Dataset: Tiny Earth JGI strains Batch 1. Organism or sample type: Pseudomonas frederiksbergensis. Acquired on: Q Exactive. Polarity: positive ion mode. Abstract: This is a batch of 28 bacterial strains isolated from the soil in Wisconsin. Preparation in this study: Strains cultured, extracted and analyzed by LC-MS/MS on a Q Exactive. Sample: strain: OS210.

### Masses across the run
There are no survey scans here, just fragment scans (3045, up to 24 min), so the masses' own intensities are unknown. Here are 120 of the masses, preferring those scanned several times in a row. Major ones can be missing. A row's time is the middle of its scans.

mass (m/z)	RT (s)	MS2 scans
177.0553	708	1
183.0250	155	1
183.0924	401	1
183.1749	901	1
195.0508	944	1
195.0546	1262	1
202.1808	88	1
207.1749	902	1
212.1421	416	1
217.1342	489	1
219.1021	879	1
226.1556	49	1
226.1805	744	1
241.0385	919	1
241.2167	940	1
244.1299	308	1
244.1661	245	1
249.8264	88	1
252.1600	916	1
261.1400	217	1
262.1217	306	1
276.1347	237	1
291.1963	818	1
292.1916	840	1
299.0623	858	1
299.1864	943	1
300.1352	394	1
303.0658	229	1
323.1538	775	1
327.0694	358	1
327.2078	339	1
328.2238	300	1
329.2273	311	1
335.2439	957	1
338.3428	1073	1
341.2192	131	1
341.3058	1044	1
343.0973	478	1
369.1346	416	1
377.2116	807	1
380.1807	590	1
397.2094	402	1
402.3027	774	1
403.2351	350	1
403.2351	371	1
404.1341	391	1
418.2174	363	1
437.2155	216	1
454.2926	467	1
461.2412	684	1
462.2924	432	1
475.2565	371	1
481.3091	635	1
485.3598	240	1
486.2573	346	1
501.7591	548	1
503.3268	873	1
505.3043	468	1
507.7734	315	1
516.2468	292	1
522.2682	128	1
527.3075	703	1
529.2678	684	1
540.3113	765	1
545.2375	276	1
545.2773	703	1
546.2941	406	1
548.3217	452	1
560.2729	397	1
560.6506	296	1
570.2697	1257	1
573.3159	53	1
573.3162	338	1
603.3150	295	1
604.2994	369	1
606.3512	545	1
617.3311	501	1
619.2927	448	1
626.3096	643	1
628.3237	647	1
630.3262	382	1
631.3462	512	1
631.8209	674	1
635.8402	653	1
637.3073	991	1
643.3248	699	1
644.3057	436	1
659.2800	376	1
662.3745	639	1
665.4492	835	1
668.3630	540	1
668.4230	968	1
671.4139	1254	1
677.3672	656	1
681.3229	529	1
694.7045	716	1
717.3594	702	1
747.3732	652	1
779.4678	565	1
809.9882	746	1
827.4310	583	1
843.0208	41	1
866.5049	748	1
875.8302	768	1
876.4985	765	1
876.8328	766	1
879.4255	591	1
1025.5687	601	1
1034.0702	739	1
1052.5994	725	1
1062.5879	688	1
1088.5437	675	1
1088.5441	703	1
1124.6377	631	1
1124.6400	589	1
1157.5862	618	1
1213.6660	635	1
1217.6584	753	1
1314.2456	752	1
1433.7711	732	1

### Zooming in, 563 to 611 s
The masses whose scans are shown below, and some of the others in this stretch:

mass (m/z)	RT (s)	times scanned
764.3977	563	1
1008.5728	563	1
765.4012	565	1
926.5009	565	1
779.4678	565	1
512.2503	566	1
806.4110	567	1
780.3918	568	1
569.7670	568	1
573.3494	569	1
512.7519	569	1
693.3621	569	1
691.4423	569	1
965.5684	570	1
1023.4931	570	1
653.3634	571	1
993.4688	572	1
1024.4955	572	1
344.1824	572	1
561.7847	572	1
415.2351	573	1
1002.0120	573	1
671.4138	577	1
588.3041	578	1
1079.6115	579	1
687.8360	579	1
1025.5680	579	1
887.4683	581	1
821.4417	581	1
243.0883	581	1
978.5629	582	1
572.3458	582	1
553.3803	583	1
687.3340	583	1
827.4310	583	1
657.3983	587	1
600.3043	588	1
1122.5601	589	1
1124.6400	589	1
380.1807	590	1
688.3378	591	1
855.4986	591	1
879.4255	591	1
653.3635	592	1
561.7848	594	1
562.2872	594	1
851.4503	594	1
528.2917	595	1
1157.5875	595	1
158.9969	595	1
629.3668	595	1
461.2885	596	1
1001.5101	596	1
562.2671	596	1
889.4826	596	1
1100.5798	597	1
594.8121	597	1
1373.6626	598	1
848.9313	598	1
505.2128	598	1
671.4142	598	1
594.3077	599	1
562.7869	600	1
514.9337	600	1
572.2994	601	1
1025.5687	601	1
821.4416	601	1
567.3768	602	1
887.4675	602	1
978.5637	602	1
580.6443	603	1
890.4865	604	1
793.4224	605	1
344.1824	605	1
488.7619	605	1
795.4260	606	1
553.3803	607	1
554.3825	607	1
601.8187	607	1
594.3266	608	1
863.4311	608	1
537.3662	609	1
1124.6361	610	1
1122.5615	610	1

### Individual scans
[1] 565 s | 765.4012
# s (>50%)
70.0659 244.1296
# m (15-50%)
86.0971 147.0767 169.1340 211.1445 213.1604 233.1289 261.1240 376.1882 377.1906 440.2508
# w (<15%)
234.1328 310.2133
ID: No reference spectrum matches. Formula: undetermined. Fragments with one fitting formula: 169.1340 C9H17N2O+, 147.0767 C5H11N2O3+, 86.0971 C5H12N+. Commonly read as 86.0971 (leucine or isoleucine immonium), though other structures fit.

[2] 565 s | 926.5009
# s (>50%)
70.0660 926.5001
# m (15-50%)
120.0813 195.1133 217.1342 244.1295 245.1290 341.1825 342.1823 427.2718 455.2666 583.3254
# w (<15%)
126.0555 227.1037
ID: Fragments: 245.1290 C14H17N2O2+, 217.1342 C13H17N2O+, 120.0813 C8H10N+, 70.0660 C4H8N+. Likely formula C45H67N9O12 ([M+H]+, ion C45H68N9O12+).

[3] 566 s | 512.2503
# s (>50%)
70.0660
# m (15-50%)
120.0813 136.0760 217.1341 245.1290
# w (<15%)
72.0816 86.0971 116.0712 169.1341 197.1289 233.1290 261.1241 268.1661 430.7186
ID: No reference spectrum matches. Formula: undetermined. Fragments with one fitting formula: 169.1341 C9H17N2O+, 136.0760 C8H10NO+, 120.0813 C8H10N+, 116.0712 C5H10NO2+, 86.0971 C5H12N+. Commonly read as 136.0760 (tyrosine immonium), 120.0813 (phenylalanine immonium), though other structures fit.

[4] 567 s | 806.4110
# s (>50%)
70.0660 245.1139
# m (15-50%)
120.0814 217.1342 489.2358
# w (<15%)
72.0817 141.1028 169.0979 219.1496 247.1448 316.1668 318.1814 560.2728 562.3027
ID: [M+H]+ of C41H55N7O10; probably CC(NC(=O)C(NC(=O)C(N)Cc1ccccc1)C(C)C)C(=O)N1CCCC1C(=O)NC(Cc1ccccc1)C(=O)N1CCCC1C(=O)NC(CCC(=O)O)C(=O)O or a near isomer. Likely class: Carboxylic acids and derivatives.

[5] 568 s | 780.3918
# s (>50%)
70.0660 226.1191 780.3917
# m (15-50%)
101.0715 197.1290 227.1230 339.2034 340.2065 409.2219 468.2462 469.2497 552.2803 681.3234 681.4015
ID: Likely formula C37H55N7O10 ([M+Na]+, ion C37H55N7NaO10+). This scan alone may not settle the call.

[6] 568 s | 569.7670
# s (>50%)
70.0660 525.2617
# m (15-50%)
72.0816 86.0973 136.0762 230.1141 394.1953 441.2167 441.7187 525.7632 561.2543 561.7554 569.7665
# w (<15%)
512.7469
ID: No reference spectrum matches. Formula: undetermined. Fragments with one fitting formula: 136.0762 C8H10NO+. Commonly read as 136.0762 (tyrosine immonium), though other structures fit.

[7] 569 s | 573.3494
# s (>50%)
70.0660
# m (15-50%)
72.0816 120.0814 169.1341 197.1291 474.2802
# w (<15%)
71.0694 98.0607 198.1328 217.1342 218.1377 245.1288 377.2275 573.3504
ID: Likely formula C30H45N5O6 ([M+H]+, ion C30H46N5O6+). The selected precursor is its M+1 isotope peak.

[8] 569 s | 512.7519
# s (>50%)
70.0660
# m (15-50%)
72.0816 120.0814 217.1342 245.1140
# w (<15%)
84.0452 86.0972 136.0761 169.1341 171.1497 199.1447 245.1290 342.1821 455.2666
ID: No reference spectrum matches. Formula: undetermined. Fragments with one fitting formula: 171.1497 C9H19N2O+, 136.0761 C8H10NO+, 120.0814 C8H10N+, 86.0972 C5H12N+, 84.0452 C4H6NO+. Commonly read as 120.0814 (phenylalanine immonium), though other structures fit.

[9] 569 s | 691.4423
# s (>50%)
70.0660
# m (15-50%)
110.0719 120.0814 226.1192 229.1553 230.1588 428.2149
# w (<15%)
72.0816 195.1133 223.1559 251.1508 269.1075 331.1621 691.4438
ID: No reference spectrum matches. Formula: undetermined. Fragments with one fitting formula: 120.0814 C8H10N+, 110.0719 C5H8N3+. Commonly read as 120.0814 (phenylalanine immonium), 110.0719 (histidine immonium), though other structures fit.

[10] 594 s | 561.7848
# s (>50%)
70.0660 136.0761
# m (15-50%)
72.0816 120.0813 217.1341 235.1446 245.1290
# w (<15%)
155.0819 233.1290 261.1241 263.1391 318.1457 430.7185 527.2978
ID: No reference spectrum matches. Formula: undetermined. Fragments with one fitting formula: 155.0819 C7H11N2O2+, 136.0761 C8H10NO+, 120.0813 C8H10N+. Commonly read as 136.0761 (tyrosine immonium), 120.0813 (phenylalanine immonium), though other structures fit.

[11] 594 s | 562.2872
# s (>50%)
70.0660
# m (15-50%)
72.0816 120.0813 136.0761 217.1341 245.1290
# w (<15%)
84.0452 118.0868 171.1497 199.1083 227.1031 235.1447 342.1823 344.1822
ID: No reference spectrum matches. Formula: undetermined. Fragments with one fitting formula: 171.1497 C9H19N2O+, 136.0761 C8H10NO+, 120.0813 C8H10N+, 118.0868 C5H12NO2+, 84.0452 C4H6NO+. Commonly read as 136.0761 (tyrosine immonium), 120.0813 (phenylalanine immonium), though other structures fit.

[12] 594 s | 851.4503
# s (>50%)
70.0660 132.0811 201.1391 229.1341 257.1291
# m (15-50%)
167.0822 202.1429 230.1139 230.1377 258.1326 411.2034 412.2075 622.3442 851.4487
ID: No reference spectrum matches. Formula: undetermined. Fragments with one fitting formula: 167.0822 C8H11N2O2+, 132.0811 C9H10N+.

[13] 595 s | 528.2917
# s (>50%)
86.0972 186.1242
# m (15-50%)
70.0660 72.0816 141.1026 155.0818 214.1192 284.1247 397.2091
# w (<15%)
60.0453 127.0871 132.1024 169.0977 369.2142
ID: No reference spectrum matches. Formula: undetermined. Fragments with one fitting formula: 169.0977 C8H13N2O2+, 155.0818 C7H11N2O2+, 141.1026 C7H13N2O+, 127.0871 C6H11N2O+, 86.0972 C5H12N+. Commonly read as 86.0972 (leucine or isoleucine immonium), though other structures fit.

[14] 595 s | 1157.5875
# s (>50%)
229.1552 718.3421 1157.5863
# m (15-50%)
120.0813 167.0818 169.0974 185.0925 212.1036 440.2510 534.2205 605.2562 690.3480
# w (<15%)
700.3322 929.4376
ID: Fragment formulas: 229.1552 C11H21N2O3+, 212.1036 C9H14N3O3+. Tentative composition C53H81N12O17+.

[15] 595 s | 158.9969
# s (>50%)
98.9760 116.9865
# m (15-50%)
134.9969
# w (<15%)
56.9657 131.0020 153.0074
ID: Reads as inorganic or metal-containing ion.

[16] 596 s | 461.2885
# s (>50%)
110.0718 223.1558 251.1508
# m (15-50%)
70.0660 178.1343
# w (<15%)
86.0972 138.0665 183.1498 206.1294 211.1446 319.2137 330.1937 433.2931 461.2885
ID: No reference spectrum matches. Candidate ion formulas, none certain: C23H37N6O4+ 0.13. Fragments with one fitting formula: 138.0665 C6H8N3O+, 110.0718 C5H8N3+, 86.0972 C5H12N+. Commonly read as 110.0718 (histidine immonium), though other structures fit.

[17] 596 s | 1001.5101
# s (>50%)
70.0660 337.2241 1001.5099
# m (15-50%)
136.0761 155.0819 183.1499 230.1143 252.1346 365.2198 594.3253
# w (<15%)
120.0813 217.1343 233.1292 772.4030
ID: Tentatively CCC(C)C(NC(=O)C1CCCN1C(=O)CNC(=O)C1CCCN1C(=O)C(Cc1ccccc1)NC(=O)C1CCCN1C(=O)C(N)Cc1ccc(O)cc1)C(=O)N1CCCC1C(=O)NC(CC(N)=O)C(=O)O or a related isomer (C50H68N10O12, [M+H]+).

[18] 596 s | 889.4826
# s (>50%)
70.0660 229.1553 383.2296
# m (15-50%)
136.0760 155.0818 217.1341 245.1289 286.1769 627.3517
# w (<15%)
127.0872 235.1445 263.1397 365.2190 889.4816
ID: Tentatively CCC(C)C(NC(=O)C1CCCN1C(=O)CNC(=O)C1CCCN1C(=O)C(Cc1ccccc1)NC(=O)C1CCCN1C(=O)C(Cc1ccc(O)cc1)NC(=O)C(N)C(C)C)C(=O)O or a related isomer (C46H64N8O10, [M+H]+).
Possible structures for C46H64N8O10 [M+H]+ (probability): 0.23 CCC(C)C(NC(=O)C1CCCN1C(=O)CNC(=O)C1CCCN1C(=O)C(Cc1ccccc1)NC(=O)C1CCCN1C(=O)C(Cc1ccc(O)cc1)NC(=O)C(N)C(C)C)C(=O)O | 0.03 CCC(C)C(NC(=O)C1CCCN1C(=O)CNC(=O)C1CCCN1C(=O)C(Cc1ccccc1)NC(=O)C1CCCN1C(=O)C(NC(=O)C(N)Cc1ccc(O)cc1)C(C)C)C(=O)O (in silico) | 0.74 none of these

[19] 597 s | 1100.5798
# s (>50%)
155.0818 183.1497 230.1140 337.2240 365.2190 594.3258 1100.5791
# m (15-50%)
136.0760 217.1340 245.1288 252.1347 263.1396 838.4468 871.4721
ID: Tentatively CCC(C)C(NC(=O)C1CCCN1C(=O)CNC(=O)C1CCCN1C(=O)C(Cc1ccccc1)NC(=O)C1CCCN1C(=O)C(Cc1ccc(O)cc1)NC(=O)C(N)C(C)C)C(=O)N1CCCC1C(=O)NC(CC(N)=O)C(=O)O or a related isomer (C55H77N11O13, [M+H]+).

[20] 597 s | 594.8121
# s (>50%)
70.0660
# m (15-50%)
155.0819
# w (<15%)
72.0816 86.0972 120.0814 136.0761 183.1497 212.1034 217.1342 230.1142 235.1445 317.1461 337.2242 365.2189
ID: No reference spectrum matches. Formula: undetermined. Fragments with one fitting formula: 155.0819 C7H11N2O2+, 136.0761 C8H10NO+, 120.0814 C8H10N+, 86.0972 C5H12N+.

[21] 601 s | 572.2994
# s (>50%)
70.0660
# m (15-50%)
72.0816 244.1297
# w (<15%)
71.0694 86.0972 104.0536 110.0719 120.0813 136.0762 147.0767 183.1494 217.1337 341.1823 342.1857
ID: A weak lead: LPS 22:5, C28H46NO9P, [M+H]+. This spectrum alone may not be enough to confirm it.

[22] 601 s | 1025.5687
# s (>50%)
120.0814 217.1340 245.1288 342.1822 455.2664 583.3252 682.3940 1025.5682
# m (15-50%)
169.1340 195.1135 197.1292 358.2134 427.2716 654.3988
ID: Fragments: 342.1822 C19H24N3O3+, 245.1288 C14H17N2O2+, 217.1340 C13H17N2O+, 120.0814 C8H10N+. Tentative composition C50H77N10O13+.

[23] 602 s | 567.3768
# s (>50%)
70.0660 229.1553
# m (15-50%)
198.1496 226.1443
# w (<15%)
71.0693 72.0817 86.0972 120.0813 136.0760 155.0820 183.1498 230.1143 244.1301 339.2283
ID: Fragments: 229.1553 C11H21N2O3+, 226.1443 C12H20NO3+, 70.0660 C4H8N+. Tentative composition C29H51N4O7+.

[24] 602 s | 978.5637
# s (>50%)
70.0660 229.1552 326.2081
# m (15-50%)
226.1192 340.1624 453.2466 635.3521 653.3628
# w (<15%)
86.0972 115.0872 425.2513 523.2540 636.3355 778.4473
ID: Likely formula C45H75N11O13 ([M+H]+, ion C45H76N11O13+).

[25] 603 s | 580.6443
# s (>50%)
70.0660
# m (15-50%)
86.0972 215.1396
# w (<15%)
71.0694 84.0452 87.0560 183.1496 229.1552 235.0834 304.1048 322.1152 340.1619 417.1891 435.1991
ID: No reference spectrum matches. Formula: undetermined. Fragments with one fitting formula: 87.0560 C3H7N2O+, 86.0972 C5H12N+. Commonly read as 86.0972 (leucine or isoleucine immonium), though other structures fit.

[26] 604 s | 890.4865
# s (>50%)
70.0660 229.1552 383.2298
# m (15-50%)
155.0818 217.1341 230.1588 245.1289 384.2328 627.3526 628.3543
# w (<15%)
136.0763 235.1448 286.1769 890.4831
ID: Tentative composition C46H65N8O10+. The selected precursor is its M+1 isotope peak.

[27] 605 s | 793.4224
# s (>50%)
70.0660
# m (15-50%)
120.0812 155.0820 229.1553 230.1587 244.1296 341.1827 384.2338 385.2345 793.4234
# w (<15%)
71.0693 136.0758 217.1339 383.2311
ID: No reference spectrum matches. Formula: undetermined. Fragments with one fitting formula: 155.0820 C7H11N2O2+, 136.0758 C8H10NO+, 120.0812 C8H10N+. Commonly read as 120.0812 (phenylalanine immonium), though other structures fit.

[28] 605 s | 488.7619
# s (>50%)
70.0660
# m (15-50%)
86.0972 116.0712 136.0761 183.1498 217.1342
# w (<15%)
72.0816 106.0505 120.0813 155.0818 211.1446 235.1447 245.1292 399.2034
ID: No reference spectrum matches. Formula: undetermined. Fragments with one fitting formula: 155.0818 C7H11N2O2+, 136.0761 C8H10NO+, 116.0712 C5H10NO2+, 106.0505 C3H8NO3+, 86.0972 C5H12N+. Commonly read as 136.0761 (tyrosine immonium), 86.0972 (leucine or isoleucine immonium), though other structures fit.

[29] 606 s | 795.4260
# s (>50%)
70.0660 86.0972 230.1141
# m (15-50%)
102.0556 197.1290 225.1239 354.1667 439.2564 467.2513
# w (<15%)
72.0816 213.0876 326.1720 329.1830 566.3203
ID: Likely formula C36H58N8O12 ([M+H]+, ion C36H59N8O12+).

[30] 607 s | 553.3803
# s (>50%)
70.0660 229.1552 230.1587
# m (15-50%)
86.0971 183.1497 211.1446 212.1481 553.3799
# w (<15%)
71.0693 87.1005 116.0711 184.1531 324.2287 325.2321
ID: Likely formula C28H49N5O6 ([M+H]+, ion C28H50N5O6+). The selected precursor is its M+1 isotope peak.

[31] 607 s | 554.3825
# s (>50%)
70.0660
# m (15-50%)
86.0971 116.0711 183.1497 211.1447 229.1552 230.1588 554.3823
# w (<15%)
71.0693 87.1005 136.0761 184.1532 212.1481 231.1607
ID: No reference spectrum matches. Formula: undetermined. Fragments with one fitting formula: 136.0761 C8H10NO+, 116.0711 C5H10NO2+, 86.0971 C5H12N+. Commonly read as 86.0971 (leucine or isoleucine immonium), though other structures fit.

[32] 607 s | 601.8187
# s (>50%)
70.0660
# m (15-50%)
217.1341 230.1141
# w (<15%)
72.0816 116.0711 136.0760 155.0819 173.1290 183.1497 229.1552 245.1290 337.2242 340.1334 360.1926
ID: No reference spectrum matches. Formula: undetermined. Fragments with one fitting formula: 173.1290 C8H17N2O2+, 155.0819 C7H11N2O2+, 136.0760 C8H10NO+, 116.0711 C5H10NO2+.

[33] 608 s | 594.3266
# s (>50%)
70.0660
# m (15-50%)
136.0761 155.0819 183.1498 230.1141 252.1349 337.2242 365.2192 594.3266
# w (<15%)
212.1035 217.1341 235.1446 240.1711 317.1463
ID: Assigned product ions: 252.1349 C12H18N3O3+, 230.1141 C9H16N3O4+, 183.1498 C10H19N2O+, 155.0819 C7H11N2O2+, 136.0761 C8H10NO+, 70.0660 C4H8N+. Tentatively CCC(C)C(NC(=O)C1CCCN1C(=O)CNC(=O)C1CCCN1)C(=O)N1CCCC1C(=O)NC(CC(N)=O)C(=O)O or a related isomer (C27H43N7O8, [M+H]+).
Possible structures for C27H43N7O8 [M+H]+ (probability): 0.35 CCC(C)C(NC(=O)C1CCCN1C(=O)CNC(=O)C1CCCN1)C(=O)N1CCCC1C(=O)NC(CC(N)=O)C(=O)O | 0.65 none of these

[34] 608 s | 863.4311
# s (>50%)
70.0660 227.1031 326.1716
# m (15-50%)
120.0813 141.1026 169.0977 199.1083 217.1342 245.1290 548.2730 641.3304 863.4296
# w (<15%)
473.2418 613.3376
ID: Likely formula C43H58N8O11 ([M+H]+, ion C43H59N8O11+).

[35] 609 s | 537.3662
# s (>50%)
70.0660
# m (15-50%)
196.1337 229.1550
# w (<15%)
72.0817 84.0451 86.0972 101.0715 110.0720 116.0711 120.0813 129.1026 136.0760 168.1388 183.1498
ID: Assigned ions: 229.1550 C11H21N2O3+, 70.0660 C4H8N+. Tentative composition C28H49N4O6+.

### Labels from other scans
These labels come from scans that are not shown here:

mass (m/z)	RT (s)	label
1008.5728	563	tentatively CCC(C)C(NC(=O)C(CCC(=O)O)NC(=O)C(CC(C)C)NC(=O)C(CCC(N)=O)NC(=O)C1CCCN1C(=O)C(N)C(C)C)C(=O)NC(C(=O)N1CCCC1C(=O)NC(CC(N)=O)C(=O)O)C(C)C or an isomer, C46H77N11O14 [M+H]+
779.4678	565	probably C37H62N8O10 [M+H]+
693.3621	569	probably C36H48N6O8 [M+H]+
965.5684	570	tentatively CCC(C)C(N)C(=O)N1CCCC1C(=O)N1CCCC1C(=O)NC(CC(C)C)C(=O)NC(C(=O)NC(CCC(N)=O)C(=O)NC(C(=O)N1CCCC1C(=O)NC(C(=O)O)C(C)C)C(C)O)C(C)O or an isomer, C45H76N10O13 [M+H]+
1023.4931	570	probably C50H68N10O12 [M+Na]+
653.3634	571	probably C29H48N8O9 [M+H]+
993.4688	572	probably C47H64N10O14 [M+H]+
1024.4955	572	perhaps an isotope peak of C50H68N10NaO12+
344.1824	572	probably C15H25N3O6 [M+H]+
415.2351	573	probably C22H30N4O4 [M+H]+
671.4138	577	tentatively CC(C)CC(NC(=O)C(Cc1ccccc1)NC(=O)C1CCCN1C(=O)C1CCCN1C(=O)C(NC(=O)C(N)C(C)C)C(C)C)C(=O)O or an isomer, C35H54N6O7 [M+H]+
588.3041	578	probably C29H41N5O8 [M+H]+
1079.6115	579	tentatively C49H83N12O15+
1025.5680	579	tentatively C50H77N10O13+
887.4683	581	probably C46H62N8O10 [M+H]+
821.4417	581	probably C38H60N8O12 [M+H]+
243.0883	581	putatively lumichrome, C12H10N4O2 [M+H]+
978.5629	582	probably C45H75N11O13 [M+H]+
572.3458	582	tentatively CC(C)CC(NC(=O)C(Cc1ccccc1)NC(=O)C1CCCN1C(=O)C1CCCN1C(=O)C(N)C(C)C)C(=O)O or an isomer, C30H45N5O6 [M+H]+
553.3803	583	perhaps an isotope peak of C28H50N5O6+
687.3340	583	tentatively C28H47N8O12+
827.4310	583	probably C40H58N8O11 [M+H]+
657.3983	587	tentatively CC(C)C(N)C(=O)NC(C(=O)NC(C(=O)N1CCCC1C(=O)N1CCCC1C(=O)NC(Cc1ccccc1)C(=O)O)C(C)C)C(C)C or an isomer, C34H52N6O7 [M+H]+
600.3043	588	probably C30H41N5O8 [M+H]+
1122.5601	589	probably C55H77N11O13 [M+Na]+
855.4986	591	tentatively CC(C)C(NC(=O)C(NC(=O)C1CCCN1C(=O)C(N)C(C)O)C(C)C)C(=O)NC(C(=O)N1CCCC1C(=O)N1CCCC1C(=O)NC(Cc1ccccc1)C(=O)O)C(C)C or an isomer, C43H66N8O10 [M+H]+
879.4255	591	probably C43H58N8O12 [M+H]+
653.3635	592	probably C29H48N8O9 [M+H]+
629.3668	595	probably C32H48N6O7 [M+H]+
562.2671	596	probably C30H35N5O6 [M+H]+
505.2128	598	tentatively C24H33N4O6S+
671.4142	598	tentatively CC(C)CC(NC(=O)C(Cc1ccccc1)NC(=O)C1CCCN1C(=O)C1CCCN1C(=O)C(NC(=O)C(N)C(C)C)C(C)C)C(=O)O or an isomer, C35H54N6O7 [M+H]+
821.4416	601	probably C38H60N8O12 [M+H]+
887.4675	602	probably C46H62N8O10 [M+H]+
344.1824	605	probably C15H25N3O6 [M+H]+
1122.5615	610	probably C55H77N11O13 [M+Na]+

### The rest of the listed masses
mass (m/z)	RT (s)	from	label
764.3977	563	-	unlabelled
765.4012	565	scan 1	unlabelled
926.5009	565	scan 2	probably C45H67N9O12 [M+H]+
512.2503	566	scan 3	unlabelled
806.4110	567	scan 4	likely CC(NC(=O)C(NC(=O)C(N)Cc1ccccc1)C(C)C)C(=O)N1CCCC1C(=O)NC(Cc1ccccc1)C(=O)N1CCCC1C(=O)NC(CCC(=O)O)C(=O)O or an isomer, C41H55N7O10 [M+H]+
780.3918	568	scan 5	probably C37H55N7O10 [M+Na]+
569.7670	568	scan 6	unlabelled
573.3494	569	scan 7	perhaps an isotope peak of C30H46N5O6+
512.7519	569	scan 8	unlabelled
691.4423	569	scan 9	unlabelled
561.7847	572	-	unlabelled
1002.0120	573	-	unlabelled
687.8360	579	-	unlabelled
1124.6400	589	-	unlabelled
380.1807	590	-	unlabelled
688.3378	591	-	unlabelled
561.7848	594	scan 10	unlabelled
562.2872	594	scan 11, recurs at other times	unlabelled (perhaps background, or a peak's tail)
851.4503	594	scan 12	unlabelled
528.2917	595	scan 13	unlabelled
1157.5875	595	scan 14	tentatively C53H81N12O17+
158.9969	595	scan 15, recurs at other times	probably an inorganic or metal-containing ion (perhaps background, or a peak's tail)
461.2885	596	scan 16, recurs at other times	unlabelled (perhaps background, or a peak's tail)
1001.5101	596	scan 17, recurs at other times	tentatively CCC(C)C(NC(=O)C1CCCN1C(=O)CNC(=O)C1CCCN1C(=O)C(Cc1ccccc1)NC(=O)C1CCCN1C(=O)C(N)Cc1ccc(O)cc1)C(=O)N1CCCC1C(=O)NC(CC(N)=O)C(=O)O or an isomer, C50H68N10O12 [M+H]+ (perhaps background, or a peak's tail)
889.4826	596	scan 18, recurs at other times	tentatively CCC(C)C(NC(=O)C1CCCN1C(=O)CNC(=O)C1CCCN1C(=O)C(Cc1ccccc1)NC(=O)C1CCCN1C(=O)C(Cc1ccc(O)cc1)NC(=O)C(N)C(C)C)C(=O)O or an isomer, C46H64N8O10 [M+H]+ (perhaps background, or a peak's tail)
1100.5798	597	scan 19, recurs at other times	tentatively CCC(C)C(NC(=O)C1CCCN1C(=O)CNC(=O)C1CCCN1C(=O)C(Cc1ccccc1)NC(=O)C1CCCN1C(=O)C(Cc1ccc(O)cc1)NC(=O)C(N)C(C)C)C(=O)N1CCCC1C(=O)NC(CC(N)=O)C(=O)O or an isomer, C55H77N11O13 [M+H]+ (perhaps background, or a peak's tail)
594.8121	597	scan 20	unlabelled
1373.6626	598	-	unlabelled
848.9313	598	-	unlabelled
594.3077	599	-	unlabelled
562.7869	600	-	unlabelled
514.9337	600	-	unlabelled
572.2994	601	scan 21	tentatively LPS 22:5, C28H46NO9P [M+H]+
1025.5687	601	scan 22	tentatively C50H77N10O13+
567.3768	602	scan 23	tentatively C29H51N4O7+
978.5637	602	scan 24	probably C45H75N11O13 [M+H]+
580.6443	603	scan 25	unlabelled
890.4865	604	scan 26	perhaps an isotope peak of C46H65N8O10+
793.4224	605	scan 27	unlabelled
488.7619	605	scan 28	unlabelled
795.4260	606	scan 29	probably C36H58N8O12 [M+H]+
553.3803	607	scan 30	perhaps an isotope peak of C28H50N5O6+
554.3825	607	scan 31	unlabelled
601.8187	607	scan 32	unlabelled
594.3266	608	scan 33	tentatively CCC(C)C(NC(=O)C1CCCN1C(=O)CNC(=O)C1CCCN1)C(=O)N1CCCC1C(=O)NC(CC(N)=O)C(=O)O or an isomer, C27H43N7O8 [M+H]+
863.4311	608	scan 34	probably C43H58N8O11 [M+H]+
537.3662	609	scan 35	tentatively C28H49N4O6+
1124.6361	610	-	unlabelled